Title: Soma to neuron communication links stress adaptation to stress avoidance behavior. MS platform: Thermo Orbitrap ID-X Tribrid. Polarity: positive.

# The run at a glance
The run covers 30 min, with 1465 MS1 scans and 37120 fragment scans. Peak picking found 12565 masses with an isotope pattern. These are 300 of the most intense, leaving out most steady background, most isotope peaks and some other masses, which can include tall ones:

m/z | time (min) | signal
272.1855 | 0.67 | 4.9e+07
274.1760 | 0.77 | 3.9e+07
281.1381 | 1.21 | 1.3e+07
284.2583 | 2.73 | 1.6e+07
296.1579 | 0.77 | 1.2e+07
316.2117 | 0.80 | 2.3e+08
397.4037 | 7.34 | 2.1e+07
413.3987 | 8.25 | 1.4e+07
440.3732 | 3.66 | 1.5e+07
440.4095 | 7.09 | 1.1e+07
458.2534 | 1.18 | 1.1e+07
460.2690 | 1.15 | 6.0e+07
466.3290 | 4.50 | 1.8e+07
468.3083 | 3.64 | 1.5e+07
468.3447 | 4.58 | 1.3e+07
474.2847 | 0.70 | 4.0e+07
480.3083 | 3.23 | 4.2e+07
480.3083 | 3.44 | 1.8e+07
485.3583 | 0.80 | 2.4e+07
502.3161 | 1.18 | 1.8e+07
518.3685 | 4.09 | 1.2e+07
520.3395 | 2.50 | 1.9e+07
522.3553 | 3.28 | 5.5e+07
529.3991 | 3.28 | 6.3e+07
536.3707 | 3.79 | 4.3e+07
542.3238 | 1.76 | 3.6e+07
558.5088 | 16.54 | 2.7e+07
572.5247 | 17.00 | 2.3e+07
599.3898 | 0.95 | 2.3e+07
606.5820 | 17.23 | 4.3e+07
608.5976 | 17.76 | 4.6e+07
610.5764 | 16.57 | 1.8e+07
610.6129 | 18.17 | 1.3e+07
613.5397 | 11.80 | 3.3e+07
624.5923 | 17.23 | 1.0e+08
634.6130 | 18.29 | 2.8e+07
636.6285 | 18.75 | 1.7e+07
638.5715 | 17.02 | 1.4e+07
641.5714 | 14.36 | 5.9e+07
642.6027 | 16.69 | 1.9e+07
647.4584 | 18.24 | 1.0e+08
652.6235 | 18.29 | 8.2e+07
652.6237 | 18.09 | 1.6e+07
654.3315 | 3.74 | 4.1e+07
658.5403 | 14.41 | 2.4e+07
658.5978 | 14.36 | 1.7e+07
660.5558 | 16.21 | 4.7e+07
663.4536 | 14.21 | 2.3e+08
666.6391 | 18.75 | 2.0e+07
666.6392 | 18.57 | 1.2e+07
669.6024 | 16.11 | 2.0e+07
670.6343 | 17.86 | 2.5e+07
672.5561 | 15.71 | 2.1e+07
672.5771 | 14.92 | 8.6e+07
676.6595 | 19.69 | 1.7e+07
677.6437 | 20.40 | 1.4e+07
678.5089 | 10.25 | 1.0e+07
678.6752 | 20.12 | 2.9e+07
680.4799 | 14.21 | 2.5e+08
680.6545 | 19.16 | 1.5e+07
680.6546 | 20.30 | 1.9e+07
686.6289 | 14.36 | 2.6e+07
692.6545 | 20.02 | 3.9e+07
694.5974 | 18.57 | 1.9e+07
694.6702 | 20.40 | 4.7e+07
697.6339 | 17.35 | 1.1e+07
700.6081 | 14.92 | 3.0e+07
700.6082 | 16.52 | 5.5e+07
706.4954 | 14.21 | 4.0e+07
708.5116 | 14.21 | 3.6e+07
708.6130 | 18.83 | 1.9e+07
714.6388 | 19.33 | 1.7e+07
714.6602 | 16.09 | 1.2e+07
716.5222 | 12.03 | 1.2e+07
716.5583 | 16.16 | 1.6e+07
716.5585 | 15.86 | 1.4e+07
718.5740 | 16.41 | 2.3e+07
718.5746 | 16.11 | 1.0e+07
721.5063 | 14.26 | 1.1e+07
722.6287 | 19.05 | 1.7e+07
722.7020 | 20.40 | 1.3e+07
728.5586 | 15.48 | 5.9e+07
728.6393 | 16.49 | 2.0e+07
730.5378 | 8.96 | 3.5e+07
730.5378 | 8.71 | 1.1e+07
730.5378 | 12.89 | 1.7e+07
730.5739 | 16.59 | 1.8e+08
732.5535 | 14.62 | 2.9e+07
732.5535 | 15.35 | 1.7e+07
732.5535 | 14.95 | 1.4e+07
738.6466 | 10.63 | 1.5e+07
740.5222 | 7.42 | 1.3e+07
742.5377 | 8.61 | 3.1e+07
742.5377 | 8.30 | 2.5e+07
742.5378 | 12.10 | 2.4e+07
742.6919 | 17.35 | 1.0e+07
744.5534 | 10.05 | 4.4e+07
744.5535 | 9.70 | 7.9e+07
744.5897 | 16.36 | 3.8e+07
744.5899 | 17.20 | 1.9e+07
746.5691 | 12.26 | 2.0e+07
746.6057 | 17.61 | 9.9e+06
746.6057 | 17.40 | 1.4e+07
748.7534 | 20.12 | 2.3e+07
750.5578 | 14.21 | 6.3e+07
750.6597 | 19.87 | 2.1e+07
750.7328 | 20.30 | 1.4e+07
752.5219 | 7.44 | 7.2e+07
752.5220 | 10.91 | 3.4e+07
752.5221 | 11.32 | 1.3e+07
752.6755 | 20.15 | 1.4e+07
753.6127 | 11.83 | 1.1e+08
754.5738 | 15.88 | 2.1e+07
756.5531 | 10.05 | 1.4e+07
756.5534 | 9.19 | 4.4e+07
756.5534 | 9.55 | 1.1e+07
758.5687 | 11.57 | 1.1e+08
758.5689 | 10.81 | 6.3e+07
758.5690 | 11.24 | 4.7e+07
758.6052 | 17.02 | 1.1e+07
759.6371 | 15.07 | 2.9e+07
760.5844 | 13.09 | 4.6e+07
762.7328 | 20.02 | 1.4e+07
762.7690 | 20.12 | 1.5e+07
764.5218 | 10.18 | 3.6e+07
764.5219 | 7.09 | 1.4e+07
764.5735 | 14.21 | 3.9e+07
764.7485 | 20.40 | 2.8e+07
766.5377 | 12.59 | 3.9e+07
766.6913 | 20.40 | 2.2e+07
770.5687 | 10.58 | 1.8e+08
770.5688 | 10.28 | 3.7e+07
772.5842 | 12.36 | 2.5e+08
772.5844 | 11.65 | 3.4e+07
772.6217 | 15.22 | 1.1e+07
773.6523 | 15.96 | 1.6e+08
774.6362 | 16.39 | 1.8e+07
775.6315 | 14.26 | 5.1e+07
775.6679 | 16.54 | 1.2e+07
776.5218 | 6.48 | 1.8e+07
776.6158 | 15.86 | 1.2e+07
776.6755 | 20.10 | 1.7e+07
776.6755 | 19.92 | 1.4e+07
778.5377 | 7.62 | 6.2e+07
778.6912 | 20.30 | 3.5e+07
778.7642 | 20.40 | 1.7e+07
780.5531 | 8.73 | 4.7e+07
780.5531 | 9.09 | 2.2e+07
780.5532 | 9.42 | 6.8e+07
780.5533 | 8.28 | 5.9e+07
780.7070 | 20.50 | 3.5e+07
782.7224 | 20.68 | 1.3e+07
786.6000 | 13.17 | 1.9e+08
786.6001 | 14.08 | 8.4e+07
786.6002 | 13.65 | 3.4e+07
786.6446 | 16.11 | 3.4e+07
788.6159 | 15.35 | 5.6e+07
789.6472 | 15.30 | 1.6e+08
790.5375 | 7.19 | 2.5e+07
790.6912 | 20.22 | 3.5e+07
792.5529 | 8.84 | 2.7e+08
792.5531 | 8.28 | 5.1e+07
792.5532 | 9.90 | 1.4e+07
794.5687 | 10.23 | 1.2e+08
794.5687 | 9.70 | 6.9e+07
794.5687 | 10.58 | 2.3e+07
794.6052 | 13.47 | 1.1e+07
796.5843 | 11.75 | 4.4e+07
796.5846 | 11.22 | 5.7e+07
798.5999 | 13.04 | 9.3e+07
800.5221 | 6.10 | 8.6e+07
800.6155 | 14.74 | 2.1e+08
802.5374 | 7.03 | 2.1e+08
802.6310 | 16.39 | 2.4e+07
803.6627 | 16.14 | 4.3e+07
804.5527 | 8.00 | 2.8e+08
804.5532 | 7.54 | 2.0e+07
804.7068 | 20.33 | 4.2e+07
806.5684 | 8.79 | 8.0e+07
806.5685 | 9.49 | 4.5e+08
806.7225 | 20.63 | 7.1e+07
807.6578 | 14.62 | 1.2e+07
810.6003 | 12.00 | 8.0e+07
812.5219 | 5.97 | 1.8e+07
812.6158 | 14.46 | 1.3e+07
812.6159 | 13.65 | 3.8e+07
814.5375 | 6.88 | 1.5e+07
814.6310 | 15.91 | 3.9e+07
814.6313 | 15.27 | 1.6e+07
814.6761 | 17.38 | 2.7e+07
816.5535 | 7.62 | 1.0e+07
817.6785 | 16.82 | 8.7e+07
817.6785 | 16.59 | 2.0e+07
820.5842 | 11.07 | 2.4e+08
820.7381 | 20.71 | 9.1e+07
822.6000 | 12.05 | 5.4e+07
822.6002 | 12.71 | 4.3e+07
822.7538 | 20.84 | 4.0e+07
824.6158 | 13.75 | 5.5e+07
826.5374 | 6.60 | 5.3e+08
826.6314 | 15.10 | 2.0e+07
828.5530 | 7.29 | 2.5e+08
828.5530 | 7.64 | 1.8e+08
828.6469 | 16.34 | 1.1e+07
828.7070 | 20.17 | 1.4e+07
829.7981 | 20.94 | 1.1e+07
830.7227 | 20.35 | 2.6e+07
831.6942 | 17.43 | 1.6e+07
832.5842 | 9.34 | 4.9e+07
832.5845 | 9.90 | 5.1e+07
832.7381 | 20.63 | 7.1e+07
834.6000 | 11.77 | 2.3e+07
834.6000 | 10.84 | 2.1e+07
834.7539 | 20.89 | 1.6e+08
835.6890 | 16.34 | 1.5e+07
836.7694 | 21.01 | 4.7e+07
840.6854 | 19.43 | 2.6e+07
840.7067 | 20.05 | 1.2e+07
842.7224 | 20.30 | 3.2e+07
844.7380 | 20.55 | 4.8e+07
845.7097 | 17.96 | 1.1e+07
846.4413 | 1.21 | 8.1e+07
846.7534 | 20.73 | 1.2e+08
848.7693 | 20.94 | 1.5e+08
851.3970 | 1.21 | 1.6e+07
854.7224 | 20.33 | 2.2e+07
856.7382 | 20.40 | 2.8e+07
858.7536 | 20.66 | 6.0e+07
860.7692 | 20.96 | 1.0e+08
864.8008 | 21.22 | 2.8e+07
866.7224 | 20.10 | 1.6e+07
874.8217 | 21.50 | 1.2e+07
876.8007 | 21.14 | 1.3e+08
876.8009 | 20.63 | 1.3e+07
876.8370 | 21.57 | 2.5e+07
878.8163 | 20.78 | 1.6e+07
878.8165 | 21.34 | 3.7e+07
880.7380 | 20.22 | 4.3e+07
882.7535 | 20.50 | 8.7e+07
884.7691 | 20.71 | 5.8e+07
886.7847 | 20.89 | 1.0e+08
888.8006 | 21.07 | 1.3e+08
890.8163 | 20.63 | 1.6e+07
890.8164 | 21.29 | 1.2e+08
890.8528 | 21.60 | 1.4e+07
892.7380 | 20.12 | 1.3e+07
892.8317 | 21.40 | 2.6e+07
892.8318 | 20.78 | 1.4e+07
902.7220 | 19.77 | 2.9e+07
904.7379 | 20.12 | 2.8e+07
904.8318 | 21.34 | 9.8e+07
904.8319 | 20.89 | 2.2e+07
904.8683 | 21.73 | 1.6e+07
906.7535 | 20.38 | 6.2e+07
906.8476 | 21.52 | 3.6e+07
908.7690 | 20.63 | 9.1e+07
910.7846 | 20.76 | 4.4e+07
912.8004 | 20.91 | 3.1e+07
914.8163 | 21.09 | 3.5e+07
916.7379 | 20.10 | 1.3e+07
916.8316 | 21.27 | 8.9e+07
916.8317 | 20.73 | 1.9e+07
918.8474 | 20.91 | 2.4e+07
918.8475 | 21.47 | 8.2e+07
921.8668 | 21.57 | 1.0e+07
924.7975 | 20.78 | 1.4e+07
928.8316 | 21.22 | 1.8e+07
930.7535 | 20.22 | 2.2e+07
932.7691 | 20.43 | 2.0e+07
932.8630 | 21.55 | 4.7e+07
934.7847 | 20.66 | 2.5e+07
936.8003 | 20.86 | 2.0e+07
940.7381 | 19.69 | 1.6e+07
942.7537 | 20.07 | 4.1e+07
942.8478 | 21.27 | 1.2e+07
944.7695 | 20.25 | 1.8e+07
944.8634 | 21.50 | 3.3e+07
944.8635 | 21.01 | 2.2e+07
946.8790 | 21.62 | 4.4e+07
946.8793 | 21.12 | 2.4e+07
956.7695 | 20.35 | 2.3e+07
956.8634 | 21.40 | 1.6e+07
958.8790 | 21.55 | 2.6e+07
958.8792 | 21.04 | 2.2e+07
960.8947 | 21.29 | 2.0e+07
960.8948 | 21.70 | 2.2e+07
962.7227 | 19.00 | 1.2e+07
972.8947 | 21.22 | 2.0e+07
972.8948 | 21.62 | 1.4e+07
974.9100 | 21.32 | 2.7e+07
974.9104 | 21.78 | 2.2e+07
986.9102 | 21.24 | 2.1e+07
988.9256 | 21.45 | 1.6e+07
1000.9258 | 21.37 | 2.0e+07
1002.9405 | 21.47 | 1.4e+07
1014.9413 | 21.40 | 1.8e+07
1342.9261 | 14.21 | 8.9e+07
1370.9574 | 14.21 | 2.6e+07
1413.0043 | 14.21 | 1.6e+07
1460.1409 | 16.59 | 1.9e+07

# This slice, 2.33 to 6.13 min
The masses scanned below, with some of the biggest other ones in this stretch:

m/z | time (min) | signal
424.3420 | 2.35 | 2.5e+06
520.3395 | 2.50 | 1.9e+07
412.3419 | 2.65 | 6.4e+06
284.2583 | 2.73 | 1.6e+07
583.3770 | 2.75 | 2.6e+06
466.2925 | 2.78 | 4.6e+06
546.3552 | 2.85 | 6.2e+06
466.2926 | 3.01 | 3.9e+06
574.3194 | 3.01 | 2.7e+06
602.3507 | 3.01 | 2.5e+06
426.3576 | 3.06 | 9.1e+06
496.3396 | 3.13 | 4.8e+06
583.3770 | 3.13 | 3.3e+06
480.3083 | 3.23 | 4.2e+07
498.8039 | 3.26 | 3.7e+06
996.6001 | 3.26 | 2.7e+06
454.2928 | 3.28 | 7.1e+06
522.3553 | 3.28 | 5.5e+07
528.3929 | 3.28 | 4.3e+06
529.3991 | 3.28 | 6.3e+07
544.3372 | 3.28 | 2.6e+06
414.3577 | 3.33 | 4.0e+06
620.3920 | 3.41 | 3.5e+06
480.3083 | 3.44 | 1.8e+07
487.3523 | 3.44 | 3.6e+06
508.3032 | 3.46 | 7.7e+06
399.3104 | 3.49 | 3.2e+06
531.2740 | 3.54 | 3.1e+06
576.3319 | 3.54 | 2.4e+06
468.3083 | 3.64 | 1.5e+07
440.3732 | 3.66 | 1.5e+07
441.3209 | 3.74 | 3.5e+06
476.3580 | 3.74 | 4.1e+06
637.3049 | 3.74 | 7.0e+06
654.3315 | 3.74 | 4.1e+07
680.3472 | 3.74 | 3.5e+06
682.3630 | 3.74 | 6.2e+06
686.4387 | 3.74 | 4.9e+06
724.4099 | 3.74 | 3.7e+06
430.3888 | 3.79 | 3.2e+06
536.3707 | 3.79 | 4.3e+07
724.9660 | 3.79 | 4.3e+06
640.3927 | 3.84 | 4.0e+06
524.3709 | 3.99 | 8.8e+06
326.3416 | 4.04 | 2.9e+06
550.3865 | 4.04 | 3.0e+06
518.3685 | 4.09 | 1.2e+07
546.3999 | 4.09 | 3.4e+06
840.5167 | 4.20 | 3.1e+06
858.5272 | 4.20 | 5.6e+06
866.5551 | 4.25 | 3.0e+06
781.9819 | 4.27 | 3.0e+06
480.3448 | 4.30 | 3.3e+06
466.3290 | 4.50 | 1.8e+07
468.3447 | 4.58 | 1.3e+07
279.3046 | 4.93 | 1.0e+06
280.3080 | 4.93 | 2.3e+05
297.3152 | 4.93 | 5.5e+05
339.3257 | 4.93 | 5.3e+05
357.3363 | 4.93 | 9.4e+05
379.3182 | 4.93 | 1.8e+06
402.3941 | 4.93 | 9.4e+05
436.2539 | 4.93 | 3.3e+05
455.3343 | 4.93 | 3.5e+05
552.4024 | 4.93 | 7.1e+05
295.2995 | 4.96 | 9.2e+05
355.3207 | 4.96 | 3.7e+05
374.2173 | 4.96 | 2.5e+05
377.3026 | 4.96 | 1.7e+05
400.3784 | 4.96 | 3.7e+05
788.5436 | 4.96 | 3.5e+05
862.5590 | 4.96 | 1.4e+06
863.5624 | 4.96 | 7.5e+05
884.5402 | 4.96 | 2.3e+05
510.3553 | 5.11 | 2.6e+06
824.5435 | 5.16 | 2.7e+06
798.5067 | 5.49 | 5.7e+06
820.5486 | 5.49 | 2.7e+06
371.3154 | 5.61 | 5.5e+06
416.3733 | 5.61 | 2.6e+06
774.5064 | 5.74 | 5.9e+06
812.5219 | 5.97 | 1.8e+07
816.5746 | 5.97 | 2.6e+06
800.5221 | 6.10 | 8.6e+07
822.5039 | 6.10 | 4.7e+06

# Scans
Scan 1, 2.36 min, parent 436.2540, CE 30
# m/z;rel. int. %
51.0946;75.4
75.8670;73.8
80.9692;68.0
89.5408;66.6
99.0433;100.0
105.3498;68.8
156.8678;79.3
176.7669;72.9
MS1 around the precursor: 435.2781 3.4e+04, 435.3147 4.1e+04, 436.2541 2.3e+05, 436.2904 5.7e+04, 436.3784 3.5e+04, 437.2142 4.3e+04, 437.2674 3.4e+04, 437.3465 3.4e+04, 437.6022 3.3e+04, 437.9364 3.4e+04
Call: Best ion formula, uncertain: C20H38NO9+. This ion alone may not settle the call. Some main peaks are unassigned, so the spectrum may be mixed.

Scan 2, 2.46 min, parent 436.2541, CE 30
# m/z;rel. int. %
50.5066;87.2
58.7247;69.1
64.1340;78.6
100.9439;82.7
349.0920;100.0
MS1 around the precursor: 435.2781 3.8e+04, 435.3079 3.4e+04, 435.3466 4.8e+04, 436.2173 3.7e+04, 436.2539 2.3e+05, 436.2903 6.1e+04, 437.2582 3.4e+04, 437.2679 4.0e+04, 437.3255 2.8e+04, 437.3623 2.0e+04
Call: Best ion formula, uncertain: C20H38NO9+. This ion alone may not settle the call. Some main peaks are unassigned, so the spectrum may be mixed.

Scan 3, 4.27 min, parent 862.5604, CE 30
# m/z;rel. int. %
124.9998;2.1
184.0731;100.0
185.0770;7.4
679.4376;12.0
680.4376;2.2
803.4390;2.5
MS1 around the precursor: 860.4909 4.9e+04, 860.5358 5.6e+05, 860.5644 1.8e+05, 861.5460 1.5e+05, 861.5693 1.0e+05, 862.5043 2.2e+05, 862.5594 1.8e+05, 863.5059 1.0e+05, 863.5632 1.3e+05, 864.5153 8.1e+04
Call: Best ion formula, uncertain: C48H81NO10P+. Likely class: Glycerophospholipids. The spectrum may be mixed.
Candidates for C48H80NO10P [M+H]+, with the chance of each: CCCCCC=CCC=CCC=CC=CC(=O)CCCC(=O)OC(COC(=O)CCCCCCCCc1oc(CCCCC)c(C)c1C)COP(=O)([O-])OCC[N+](C)(C)C (0.04) | CCCCCC=CCC=CCC=CC=CC(=O)CCCC(=O)OC(COC(=O)CCCCCCCCCCc1oc(CCC)c(C)c1C)COP(=O)([O-])OCC[N+](C)(C)C (0.04) | CCC=CC(O)CC=CC=CCC=CCC=CCCCC(=O)OC(COC(=O)CCCCCCCCc1oc(CCCCC)c(C)c1C)COP(=O)([O-])OCC[N+](C)(C)C (0.03) | CCCCCC=CCC=CCC=CC=CC(=O)CCCC(=O)OCC(COP(=O)([O-])OCC[N+](C)(C)C)OC(=O)CCCCCCCCc1oc(CCCCC)c(C)c1C (0.03) | other (0.86)

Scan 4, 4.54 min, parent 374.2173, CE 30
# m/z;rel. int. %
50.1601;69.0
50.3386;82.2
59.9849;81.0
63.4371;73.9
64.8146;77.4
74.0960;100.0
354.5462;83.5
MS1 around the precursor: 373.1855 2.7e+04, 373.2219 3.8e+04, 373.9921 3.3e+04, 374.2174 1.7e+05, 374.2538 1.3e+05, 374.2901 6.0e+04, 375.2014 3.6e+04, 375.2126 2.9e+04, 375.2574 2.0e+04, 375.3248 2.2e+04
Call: Best ion formula, uncertain: C18H32NO7+. A better scan would help confirm this. Some main peaks are unassigned, so the spectrum may be mixed. The spectrum may be mixed.

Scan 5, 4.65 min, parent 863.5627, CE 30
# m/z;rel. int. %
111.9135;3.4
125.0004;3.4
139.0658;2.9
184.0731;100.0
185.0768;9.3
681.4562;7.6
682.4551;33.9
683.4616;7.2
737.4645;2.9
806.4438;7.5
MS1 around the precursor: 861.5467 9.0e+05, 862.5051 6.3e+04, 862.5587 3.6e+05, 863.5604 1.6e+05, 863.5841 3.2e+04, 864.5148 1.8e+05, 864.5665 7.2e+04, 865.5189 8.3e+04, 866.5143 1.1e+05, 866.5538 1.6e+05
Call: Best ion formula, uncertain: C48H81NO10P+. What was isolated is the M+1 isotope of that ion.

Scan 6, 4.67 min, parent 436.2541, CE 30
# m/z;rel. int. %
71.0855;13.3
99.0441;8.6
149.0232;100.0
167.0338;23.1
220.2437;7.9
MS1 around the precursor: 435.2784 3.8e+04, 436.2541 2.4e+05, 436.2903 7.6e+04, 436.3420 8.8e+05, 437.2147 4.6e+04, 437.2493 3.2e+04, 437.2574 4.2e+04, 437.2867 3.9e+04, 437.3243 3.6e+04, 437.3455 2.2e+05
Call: By mass alone: 99.0441 C5H7O2+, 71.0855 C5H11+. Formula: undetermined. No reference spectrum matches. The spectrum may be mixed.

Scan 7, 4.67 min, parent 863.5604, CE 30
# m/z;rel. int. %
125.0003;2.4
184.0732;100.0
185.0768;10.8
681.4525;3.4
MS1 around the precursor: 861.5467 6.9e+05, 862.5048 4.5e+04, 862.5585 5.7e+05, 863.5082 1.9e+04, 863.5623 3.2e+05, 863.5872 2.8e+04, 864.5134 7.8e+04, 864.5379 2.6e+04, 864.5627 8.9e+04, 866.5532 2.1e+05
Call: Best ion formula, uncertain: C48H81NO10P+. What was isolated is the M+1 isotope of that ion.

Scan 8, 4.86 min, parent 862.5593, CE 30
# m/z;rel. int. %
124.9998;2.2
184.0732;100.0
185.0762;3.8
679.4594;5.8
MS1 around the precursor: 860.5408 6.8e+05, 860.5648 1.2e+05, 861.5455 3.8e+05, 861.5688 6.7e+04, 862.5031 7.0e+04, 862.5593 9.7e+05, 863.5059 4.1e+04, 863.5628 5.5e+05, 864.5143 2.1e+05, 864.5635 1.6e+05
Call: Best ion formula, uncertain: C48H81NO10P+. Likely class: Glycerophospholipids.
Candidates for C48H80NO10P [M+H]+, with the chance of each: CCCCCC=CCC=CCC=CC=CC(=O)CCCC(=O)OC(COC(=O)CCCCCCCCc1oc(CCCCC)c(C)c1C)COP(=O)([O-])OCC[N+](C)(C)C (0.04) | CCCCCC=CCC=CCC=CC=CC(=O)CCCC(=O)OC(COC(=O)CCCCCCCCCCc1oc(CCC)c(C)c1C)COP(=O)([O-])OCC[N+](C)(C)C (0.04) | CCC=CC(O)CC=CC=CCC=CCC=CCCCC(=O)OC(COC(=O)CCCCCCCCc1oc(CCCCC)c(C)c1C)COP(=O)([O-])OCC[N+](C)(C)C (0.03) | CCCCCC=CCC=CCC=CC=CC(=O)CCCC(=O)OCC(COP(=O)([O-])OCC[N+](C)(C)C)OC(=O)CCCCCCCCc1oc(CCCCC)c(C)c1C (0.03) | other (0.86)

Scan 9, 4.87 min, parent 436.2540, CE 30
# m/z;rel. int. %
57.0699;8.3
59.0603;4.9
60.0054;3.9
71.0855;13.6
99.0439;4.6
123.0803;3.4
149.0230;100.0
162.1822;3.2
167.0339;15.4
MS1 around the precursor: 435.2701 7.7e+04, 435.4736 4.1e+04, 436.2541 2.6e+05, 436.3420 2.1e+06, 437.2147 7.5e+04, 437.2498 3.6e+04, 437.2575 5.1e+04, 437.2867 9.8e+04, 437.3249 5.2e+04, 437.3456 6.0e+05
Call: By mass alone: 71.0855 C5H11+, 57.0699 C4H9+. Formula: undetermined. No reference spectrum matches. The spectrum may be mixed.

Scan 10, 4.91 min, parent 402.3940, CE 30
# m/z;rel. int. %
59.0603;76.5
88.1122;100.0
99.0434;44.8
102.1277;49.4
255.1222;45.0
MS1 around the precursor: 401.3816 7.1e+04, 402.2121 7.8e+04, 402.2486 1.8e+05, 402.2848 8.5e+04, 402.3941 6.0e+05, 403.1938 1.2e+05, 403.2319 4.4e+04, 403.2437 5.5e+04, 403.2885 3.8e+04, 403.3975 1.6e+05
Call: Best ion formula, uncertain: C24H52NO3+.

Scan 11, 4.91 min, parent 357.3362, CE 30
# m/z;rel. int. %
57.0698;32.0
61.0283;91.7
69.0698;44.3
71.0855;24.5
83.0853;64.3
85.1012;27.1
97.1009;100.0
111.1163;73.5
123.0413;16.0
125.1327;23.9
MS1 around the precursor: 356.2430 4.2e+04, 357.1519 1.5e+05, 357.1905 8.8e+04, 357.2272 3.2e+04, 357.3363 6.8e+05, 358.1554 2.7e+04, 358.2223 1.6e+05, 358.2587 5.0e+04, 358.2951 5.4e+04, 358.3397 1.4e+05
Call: Fragment formulas: 111.1163 C8H15+, 97.1009 C7H13+, 83.0853 C6H11+, 69.0698 C5H9+, 61.0283 C2H5O2+, 57.0698 C4H9+. Ion C22H45O3+, likely [M+H]+ of C22H44O3; structure open.
Candidates for C22H44O3 [M+H]+, with the chance of each: 20-hydroxyicosyl acetate, CC(=O)OCCCCCCCCCCCCCCCCCCCCO (0.23) | other (0.77)

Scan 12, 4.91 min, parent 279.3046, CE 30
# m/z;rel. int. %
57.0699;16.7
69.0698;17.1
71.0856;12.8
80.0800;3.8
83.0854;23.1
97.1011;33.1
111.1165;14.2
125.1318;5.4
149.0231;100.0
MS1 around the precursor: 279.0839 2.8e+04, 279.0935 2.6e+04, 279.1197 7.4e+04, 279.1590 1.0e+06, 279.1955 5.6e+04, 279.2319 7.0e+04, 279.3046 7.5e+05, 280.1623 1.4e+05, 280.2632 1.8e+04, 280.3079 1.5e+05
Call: Composition C20H39+; not identified further. This ion alone may not settle the call. The spectrum may be mixed.

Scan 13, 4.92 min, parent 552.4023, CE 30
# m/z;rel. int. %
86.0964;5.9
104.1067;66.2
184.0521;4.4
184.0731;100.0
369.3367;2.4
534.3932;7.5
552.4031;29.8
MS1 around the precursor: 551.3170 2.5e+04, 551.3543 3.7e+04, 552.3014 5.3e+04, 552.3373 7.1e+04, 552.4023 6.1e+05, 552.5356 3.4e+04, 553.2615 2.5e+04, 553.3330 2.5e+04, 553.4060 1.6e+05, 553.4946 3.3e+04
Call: Fragment formulas: 184.0731 C5H15NO4P+, 104.1067 C5H14NO+, 86.0964 C5H12N+. LPC 20:0, C28H58NO7P, [M+H]+; lysophosphatidylcholine by its class-specific fragments.

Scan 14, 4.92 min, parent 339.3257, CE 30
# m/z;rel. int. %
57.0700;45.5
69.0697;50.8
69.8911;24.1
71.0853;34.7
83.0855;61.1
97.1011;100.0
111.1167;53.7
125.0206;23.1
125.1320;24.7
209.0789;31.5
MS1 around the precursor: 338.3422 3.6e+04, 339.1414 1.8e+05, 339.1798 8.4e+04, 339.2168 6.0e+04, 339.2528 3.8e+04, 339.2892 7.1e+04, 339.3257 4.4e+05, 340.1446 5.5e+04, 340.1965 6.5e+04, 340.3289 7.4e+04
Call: Fragment formulas: 111.1167 C8H15+, 97.1011 C7H13+, 83.0855 C6H11+. Composition C22H43O2+; not identified further.

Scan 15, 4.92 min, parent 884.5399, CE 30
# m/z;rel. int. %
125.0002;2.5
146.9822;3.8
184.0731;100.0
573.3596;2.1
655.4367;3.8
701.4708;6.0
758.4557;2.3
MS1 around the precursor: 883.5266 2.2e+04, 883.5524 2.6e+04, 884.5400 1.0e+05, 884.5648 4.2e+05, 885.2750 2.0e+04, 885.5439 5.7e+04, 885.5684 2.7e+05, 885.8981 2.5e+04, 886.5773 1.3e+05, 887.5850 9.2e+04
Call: Best ion formula, uncertain: C48H80NNaO10P+. The spectrum may be mixed.

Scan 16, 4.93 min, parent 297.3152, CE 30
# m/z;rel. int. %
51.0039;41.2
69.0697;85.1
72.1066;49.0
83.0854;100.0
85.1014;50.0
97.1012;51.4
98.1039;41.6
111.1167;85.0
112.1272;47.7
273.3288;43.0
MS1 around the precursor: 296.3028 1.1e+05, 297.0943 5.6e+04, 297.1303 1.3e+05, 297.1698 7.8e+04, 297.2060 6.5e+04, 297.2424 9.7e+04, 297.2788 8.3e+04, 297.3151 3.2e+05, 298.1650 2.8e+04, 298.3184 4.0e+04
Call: Assigned ions: 111.1167 C8H15+, 83.0854 C6H11+, 69.0697 C5H9+. Tentatively phytol, CC(=CCO)CCCC(C)CCCC(C)CCCC(C)C or a related isomer (C20H40O, [M+H]+). The spectrum may be mixed.

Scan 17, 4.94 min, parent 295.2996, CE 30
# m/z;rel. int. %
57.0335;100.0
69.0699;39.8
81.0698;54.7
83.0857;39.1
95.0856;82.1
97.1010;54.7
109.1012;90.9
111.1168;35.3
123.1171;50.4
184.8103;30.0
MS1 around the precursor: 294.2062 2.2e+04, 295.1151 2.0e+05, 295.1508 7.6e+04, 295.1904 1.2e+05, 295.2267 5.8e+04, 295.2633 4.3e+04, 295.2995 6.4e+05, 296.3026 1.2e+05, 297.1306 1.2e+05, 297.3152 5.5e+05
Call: Peaks explained: 123.1171 C9H15+, 109.1012 C8H13+, 97.1010 C7H13+, 95.0856 C7H11+, 81.0698 C6H9+, 57.0335 C3H5O+. Composition C20H39O+; not identified further.

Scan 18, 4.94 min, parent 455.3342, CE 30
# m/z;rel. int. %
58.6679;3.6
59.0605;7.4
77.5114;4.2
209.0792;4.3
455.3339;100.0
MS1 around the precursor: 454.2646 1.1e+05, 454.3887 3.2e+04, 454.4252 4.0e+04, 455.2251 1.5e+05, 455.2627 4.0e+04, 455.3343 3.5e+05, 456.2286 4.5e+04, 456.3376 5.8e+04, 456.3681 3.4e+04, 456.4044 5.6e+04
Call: Best ion formula, uncertain: C24H48NaO6+. This ion alone may not settle the call.

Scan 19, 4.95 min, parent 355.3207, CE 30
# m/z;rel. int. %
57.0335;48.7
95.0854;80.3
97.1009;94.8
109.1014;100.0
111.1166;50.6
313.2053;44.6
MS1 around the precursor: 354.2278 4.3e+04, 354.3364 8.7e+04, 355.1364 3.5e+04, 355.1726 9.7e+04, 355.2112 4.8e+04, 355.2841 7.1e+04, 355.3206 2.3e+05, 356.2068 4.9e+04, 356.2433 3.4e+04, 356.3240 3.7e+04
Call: Peaks explained: 109.1014 C8H13+, 97.1009 C7H13+, 95.0854 C7H11+. Ion C22H43O3+, likely [M+H]+ of C22H42O3; structure open. The spectrum may be mixed.

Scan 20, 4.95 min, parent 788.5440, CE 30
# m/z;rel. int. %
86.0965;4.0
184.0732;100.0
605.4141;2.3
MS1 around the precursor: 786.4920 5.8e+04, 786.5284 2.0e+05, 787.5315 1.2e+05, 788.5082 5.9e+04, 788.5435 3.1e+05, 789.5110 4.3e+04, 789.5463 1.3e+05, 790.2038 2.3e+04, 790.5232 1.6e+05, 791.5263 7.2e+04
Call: Likely the lipid PS 36:2 (C42H78NO10P, [M+H]+).

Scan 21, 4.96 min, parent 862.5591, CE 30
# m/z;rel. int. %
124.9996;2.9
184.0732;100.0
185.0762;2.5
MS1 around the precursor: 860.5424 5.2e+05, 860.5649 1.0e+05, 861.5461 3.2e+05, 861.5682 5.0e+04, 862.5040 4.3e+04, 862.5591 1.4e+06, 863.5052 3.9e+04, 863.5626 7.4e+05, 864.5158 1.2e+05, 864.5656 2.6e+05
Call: Best ion formula, uncertain: C48H81NO10P+. Likely class: Glycerophospholipids.
Candidates for C48H80NO10P [M+H]+, with the chance of each: CCCCCC=CCC=CCC=CC=CC(=O)CCCC(=O)OC(COC(=O)CCCCCCCCc1oc(CCCCC)c(C)c1C)COP(=O)([O-])OCC[N+](C)(C)C (0.04) | CCCCCC=CCC=CCC=CC=CC(=O)CCCC(=O)OC(COC(=O)CCCCCCCCCCc1oc(CCC)c(C)c1C)COP(=O)([O-])OCC[N+](C)(C)C (0.04) | CCC=CC(O)CC=CC=CCC=CCC=CCCCC(=O)OC(COC(=O)CCCCCCCCc1oc(CCCCC)c(C)c1C)COP(=O)([O-])OCC[N+](C)(C)C (0.03) | CCCCCC=CCC=CCC=CC=CC(=O)CCCC(=O)OCC(COP(=O)([O-])OCC[N+](C)(C)C)OC(=O)CCCCCCCCc1oc(CCCCC)c(C)c1C (0.03) | other (0.86)

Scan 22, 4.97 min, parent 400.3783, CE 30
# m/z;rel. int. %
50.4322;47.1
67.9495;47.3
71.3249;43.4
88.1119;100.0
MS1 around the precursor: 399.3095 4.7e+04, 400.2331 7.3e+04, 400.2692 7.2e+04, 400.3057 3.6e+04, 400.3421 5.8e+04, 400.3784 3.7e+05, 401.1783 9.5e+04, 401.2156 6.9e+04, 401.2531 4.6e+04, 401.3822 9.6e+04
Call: Composition C24H50NO3+; not identified further. A better scan would help confirm this. Some main peaks are unassigned, so the spectrum may be mixed.

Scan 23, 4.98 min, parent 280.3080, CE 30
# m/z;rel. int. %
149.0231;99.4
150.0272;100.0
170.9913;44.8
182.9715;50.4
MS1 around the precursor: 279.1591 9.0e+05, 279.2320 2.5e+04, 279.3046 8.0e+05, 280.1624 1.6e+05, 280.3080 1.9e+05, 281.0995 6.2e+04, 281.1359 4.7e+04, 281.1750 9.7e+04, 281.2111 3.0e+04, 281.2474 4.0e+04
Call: Composition C20H39+; not identified further. What was isolated is the M+1 isotope of that ion. The spectrum may be mixed.

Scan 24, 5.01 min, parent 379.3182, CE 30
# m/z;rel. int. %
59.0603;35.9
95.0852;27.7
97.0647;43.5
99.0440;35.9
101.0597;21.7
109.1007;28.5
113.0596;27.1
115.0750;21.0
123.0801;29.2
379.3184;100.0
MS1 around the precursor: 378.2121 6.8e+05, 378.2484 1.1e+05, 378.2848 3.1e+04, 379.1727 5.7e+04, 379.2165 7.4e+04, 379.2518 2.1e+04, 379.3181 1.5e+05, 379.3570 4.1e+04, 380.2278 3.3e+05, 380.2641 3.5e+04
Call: Appears at about the same time as scan 11, and together they fit one molecule, C22H44O3, as [M+H]+ there and [M+Na]+ here. The ion is then C22H44NaO3+.

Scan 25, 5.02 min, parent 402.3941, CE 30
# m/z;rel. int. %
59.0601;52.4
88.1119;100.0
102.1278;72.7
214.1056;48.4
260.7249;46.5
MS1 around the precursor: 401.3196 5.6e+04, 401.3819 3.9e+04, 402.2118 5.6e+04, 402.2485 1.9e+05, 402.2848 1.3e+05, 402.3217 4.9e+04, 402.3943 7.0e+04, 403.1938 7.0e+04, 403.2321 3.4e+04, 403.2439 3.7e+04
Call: Composition C24H52NO3+; not identified further.

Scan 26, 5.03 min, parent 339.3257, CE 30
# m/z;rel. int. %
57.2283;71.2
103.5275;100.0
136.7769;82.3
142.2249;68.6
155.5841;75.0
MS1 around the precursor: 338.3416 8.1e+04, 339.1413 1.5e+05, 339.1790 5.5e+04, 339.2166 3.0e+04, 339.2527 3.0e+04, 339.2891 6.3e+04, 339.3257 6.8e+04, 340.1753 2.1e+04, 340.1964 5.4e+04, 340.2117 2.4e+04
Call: Best ion formula, uncertain: C22H43O2+. A better scan would help confirm this. Some main peaks are unassigned, so the spectrum may be mixed. The spectrum may be mixed.

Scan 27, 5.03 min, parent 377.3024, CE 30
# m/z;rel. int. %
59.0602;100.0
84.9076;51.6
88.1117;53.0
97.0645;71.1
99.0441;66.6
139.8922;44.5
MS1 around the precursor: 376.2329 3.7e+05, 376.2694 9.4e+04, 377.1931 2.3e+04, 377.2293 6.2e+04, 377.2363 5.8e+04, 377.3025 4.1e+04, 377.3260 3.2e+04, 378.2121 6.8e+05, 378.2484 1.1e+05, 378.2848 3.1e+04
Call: Comes out with scan 19, and the two masses fit one molecule, C22H42O3, as [M+H]+ there and [M+Na]+ here. So this ion is probably C22H42NaO3+.

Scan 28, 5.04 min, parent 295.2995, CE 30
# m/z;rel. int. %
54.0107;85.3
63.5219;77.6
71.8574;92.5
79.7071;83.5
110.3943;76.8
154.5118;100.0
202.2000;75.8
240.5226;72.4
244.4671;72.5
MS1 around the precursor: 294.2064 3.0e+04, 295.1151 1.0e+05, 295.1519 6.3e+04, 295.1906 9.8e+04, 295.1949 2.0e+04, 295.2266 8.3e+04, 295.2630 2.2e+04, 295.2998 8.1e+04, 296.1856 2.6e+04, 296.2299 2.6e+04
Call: Best ion formula, uncertain: C20H39O+. A better scan would help confirm this. Some main peaks are unassigned, so the spectrum may be mixed. The spectrum may be mixed.

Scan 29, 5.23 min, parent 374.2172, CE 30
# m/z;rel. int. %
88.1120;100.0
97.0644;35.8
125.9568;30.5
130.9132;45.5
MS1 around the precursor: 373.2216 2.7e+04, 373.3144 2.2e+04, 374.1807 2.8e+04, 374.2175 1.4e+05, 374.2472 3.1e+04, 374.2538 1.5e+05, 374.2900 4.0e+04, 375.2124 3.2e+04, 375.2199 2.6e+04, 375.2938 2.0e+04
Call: Assigned ions: 97.0644 C6H9O+, 88.1120 C5H14N+. Best ion formula, uncertain: C18H32NO7+. The spectrum may be mixed.

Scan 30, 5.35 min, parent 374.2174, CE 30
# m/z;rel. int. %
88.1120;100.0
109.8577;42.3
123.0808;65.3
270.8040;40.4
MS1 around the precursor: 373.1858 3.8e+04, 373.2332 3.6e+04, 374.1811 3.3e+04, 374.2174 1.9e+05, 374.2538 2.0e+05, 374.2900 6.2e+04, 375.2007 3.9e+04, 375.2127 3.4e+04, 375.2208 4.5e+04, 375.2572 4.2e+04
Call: Best ion formula, uncertain: C18H32NO7+. A better scan would help confirm this. The spectrum may be mixed.

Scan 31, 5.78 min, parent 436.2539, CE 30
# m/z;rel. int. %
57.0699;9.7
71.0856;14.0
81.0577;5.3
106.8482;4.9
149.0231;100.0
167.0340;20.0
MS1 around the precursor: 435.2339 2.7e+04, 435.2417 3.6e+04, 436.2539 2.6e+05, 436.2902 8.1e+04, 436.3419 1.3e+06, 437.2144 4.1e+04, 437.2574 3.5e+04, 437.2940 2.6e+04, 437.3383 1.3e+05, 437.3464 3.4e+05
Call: By mass alone: 71.0856 C5H11+, 57.0699 C4H9+. Formula: undetermined. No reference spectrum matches. The spectrum may be mixed.

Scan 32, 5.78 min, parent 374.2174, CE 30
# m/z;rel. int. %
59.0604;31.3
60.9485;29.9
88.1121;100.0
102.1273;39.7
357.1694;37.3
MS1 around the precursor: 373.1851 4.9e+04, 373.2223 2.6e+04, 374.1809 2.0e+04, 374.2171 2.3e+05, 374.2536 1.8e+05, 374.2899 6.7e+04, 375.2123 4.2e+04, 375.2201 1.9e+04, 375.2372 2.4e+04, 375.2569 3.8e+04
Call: Best ion formula, uncertain: C18H32NO7+. A better scan would help confirm this. The spectrum may be mixed.

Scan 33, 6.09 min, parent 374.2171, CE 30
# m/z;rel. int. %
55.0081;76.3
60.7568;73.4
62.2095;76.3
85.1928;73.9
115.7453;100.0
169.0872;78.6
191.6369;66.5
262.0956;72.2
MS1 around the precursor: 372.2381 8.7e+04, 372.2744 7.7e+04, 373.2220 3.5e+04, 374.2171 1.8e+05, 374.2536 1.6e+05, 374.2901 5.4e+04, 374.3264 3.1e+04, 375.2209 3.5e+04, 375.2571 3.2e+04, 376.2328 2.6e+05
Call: Best ion formula, uncertain: C18H32NO7+. A better scan would help confirm this. Some main peaks are unassigned, so the spectrum may be mixed. The spectrum may be mixed.

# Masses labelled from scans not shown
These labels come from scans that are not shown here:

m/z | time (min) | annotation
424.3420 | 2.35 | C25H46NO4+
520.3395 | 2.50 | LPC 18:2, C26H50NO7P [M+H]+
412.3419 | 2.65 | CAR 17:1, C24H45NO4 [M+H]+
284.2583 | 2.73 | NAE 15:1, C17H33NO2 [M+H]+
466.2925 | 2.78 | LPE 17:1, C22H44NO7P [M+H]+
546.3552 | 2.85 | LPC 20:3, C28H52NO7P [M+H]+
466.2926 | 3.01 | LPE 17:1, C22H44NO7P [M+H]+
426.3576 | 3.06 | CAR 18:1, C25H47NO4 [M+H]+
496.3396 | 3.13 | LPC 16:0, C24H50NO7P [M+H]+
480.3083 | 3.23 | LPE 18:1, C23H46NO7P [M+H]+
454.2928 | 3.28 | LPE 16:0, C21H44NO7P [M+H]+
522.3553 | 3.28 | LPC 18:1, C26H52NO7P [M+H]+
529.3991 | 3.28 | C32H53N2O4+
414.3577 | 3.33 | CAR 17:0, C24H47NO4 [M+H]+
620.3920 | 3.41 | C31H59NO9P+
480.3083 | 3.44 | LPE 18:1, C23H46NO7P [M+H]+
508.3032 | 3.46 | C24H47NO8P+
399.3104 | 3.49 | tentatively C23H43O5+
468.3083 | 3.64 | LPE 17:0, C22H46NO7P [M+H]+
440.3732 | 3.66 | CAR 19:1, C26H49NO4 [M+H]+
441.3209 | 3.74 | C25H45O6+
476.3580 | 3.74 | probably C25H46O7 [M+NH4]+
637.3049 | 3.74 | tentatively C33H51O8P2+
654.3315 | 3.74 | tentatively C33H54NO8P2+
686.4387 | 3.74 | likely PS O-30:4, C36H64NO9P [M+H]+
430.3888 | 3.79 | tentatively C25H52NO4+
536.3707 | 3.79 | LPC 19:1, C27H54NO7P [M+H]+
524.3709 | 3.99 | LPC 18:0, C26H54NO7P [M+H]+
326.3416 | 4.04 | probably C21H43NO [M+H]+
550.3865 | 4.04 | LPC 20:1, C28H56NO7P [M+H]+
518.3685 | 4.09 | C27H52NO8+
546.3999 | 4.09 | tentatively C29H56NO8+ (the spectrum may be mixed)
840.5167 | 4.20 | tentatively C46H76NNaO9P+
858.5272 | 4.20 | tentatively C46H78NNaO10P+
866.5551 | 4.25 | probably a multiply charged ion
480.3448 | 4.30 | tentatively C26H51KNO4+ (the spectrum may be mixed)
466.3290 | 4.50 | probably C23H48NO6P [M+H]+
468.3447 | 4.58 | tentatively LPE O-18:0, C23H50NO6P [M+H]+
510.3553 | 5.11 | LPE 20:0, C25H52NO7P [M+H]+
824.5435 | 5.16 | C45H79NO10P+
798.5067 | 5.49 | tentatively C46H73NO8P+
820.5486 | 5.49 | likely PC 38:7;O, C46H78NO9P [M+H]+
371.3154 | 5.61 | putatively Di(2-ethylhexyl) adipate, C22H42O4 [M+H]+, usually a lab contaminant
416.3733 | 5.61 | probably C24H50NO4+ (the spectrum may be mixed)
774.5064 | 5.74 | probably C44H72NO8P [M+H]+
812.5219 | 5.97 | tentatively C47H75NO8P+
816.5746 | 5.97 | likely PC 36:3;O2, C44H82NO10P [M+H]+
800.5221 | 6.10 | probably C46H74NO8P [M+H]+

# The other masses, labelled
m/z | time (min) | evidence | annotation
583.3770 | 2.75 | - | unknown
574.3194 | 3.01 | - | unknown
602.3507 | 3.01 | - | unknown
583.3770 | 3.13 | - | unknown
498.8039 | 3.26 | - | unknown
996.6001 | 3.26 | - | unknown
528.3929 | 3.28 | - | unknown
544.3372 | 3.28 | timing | probably [M+Na]+ of the molecule that gives 522.3553 (LPC 18:1)
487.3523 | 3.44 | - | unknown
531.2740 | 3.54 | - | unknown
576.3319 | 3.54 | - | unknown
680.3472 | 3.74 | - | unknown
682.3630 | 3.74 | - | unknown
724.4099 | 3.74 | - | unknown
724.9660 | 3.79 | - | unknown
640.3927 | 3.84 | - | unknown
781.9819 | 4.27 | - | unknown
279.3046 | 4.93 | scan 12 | probably C20H39+ (the spectrum may be mixed)
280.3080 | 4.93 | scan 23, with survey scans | probably an isotope peak of 279.3046
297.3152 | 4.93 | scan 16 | tentatively phytol or an isomer, C20H40O [M+H]+ (the spectrum may be mixed)
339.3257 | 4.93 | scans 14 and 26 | C22H43O2+
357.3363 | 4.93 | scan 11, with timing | probably [M+H]+ of the molecule that gives 379.3182 (C22H44O3)
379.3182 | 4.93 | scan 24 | probably C22H44O3 [M+Na]+
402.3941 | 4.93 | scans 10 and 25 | tentatively C24H52NO3+
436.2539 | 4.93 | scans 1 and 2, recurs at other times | tentatively C20H38NO9+ (the spectrum may be mixed) (perhaps background, or a peak's tail)
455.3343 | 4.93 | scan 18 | tentatively C24H48NaO6+
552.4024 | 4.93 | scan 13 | LPC 20:0, C28H58NO7P [M+H]+
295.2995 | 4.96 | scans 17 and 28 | C20H39O+
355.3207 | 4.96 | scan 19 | probably C22H42O3 [M+H]+ (the spectrum may be mixed)
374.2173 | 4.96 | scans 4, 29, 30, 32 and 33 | tentatively C18H32NO7+ (the spectrum may be mixed)
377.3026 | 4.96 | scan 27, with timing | probably [M+Na]+ of the molecule that gives 355.3207 (C22H42O3)
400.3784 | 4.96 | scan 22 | probably C24H50NO3+ (the spectrum may be mixed)
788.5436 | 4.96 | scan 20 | likely PS 36:2, C42H78NO10P [M+H]+
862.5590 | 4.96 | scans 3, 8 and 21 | tentatively C48H81NO10P+ (the spectrum may be mixed)
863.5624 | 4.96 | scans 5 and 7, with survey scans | probably an isotope peak of 862.5590
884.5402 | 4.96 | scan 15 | tentatively C48H80NNaO10P+ (the spectrum may be mixed)
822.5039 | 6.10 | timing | probably [M+Na]+ of the molecule that gives 800.5221 (C46H74NO8P)

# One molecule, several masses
- At 3.28 min, 2 masses probably come from one molecule, LPC 18:1 (C26H52NO7P): 522.3553 [M+H]+ and 544.3372 [M+Na]+.
- At 4.93 min, 2 masses probably come from one molecule, C22H44O3: 379.3182 [M+Na]+ and 357.3363 [M+H]+.
- At 4.96 min, 2 masses probably come from one molecule, C22H42O3: 355.3207 [M+H]+ and 377.3026 [M+Na]+.
- At 6.10 min, 2 masses probably come from one molecule, C46H74NO8P: 800.5221 [M+H]+ and 822.5039 [M+Na]+.